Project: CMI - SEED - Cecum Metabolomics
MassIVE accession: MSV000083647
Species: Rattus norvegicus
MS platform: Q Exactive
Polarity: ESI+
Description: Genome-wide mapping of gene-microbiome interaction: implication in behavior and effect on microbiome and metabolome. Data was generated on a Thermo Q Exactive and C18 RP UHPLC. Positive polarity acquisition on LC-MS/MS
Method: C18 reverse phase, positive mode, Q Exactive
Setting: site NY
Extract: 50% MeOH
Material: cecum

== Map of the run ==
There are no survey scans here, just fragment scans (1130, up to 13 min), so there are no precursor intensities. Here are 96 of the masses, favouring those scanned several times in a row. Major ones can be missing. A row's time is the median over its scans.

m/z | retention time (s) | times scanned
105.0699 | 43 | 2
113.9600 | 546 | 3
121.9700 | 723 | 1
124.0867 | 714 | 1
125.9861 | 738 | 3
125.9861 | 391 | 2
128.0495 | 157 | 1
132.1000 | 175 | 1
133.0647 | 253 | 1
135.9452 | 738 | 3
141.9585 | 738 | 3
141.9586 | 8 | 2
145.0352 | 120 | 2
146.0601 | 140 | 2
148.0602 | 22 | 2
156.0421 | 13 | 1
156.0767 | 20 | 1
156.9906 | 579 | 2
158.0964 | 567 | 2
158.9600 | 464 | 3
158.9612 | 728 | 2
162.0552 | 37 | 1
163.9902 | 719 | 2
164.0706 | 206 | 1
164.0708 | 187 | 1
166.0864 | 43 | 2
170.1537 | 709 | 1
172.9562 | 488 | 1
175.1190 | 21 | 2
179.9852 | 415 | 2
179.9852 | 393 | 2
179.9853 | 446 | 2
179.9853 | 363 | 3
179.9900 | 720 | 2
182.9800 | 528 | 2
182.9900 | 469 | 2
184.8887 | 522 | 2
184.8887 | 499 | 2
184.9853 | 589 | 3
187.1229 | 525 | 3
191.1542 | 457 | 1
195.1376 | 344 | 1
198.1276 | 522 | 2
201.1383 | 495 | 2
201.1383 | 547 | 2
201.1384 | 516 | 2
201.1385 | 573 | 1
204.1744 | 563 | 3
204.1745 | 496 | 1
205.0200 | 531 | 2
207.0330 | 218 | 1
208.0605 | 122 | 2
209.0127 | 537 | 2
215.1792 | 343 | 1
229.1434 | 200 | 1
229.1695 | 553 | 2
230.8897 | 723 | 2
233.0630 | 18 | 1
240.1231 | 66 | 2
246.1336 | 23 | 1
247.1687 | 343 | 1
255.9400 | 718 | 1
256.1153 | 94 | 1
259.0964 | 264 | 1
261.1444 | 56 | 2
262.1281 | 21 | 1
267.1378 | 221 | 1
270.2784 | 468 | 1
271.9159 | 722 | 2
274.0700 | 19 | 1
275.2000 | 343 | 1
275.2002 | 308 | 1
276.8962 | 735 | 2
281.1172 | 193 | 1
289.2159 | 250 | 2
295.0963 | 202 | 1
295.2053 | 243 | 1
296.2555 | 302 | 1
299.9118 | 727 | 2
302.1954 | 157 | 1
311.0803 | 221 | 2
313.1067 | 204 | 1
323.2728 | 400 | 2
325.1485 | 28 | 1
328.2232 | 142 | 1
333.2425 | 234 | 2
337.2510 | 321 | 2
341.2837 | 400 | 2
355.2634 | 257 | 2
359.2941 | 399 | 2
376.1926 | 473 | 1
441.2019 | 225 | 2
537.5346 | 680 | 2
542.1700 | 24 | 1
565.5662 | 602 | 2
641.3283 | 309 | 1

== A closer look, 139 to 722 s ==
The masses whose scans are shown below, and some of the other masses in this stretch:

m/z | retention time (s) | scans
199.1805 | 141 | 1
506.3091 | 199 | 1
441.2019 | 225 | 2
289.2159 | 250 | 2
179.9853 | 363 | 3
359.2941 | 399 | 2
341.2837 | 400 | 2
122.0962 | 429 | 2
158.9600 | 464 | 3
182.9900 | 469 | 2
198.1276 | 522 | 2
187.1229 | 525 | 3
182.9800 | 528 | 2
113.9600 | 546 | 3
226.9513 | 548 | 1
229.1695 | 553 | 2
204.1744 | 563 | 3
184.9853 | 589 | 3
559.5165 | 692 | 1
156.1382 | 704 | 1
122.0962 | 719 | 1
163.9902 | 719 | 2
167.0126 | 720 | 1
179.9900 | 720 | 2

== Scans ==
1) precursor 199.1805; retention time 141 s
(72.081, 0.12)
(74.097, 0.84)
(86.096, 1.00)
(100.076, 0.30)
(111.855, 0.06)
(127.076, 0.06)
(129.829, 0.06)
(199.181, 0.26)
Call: Ion formula probably C11H23N2O+. The call may need more than this one scan.
Annotated peaks: 72.081: C4H10N+ (loss of C7H13NO) | 74.097: C4H12N+ (loss of C7H11NO) | 86.096: C5H12N+ (loss of C6H11NO) | 100.076: C5H10NO+ (loss of C6H13N) | 199.181: C11H23N2O+ precursor

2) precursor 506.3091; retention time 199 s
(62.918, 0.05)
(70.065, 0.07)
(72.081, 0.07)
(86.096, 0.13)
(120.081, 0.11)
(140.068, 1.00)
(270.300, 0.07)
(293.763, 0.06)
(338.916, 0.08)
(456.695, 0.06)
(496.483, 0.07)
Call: Ion formula probably C26H45NNaO7+.
Annotated peaks: 70.065: C4H8N+ | 72.081: C4H10N+ | 86.096: C5H12N+ | 120.081: C8H10N+ | 140.068: C5H11NNaO2+

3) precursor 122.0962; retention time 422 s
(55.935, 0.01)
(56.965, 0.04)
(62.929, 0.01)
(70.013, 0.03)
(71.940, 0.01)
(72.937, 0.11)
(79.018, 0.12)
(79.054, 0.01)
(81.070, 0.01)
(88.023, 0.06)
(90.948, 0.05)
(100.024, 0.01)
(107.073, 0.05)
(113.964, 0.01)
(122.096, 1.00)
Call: The ion is C8H12N+. This scan alone may not settle the call.

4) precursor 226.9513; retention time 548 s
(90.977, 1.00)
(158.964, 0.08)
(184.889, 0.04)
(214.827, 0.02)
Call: Reads as salt cluster ion.

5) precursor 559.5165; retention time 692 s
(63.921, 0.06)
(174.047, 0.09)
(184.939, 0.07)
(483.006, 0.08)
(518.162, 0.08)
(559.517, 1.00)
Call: The ion is C34H68N2NaO2+. This ion alone may not settle the call.

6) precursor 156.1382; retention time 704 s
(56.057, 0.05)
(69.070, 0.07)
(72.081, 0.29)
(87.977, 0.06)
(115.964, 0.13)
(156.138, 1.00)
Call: Ion C9H18NO+, likely [M+H]+ of C9H17NO; structure open.
Annotated peaks: 69.070: C5H9+ (loss of C4H9NO) | 72.081: C4H10N+ (loss of C5H8O) | 156.138: C9H18NO+ precursor

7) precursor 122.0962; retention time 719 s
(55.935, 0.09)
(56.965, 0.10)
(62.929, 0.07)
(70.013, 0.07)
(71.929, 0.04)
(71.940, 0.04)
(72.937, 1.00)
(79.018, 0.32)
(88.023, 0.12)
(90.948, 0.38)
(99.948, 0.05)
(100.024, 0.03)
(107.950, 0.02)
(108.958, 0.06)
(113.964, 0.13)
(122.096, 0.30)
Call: Ion formula probably C8H12N+. Some main peaks are unassigned, so the spectrum may be mixed.

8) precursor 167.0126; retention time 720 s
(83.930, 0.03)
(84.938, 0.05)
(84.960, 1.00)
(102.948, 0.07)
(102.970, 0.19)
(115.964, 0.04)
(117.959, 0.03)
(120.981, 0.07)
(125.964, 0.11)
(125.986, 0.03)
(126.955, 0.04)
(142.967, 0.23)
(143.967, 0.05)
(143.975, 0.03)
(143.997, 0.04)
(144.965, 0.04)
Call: Reads as inorganic or metal-containing ion.

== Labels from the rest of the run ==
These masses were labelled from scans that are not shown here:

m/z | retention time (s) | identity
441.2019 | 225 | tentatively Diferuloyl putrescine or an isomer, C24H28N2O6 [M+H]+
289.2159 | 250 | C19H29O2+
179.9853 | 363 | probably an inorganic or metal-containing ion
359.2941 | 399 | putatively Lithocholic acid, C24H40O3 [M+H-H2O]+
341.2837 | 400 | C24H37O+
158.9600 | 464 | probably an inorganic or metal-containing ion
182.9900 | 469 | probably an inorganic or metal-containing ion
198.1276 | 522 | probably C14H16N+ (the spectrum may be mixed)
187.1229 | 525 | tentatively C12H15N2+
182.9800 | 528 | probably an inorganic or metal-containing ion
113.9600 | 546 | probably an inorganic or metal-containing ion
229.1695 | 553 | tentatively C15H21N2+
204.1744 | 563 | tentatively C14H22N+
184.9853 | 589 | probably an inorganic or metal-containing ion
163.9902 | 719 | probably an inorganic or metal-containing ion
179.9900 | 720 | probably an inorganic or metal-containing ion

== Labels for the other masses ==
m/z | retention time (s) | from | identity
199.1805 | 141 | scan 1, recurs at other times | tentatively C11H23N2O+ (perhaps background, or a peak's tail)
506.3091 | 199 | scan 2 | tentatively C26H45NNaO7+
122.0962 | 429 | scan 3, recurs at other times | probably C8H12N+ (perhaps background, or a peak's tail)
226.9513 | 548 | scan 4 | probably a salt cluster ion
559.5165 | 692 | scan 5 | probably C34H68N2NaO2+
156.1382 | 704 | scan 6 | probably C9H17NO [M+H]+
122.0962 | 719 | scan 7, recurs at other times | tentatively C8H12N+ (the spectrum may be mixed) (perhaps background, or a peak's tail)
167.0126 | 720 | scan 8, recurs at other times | probably an inorganic or metal-containing ion (perhaps background, or a peak's tail)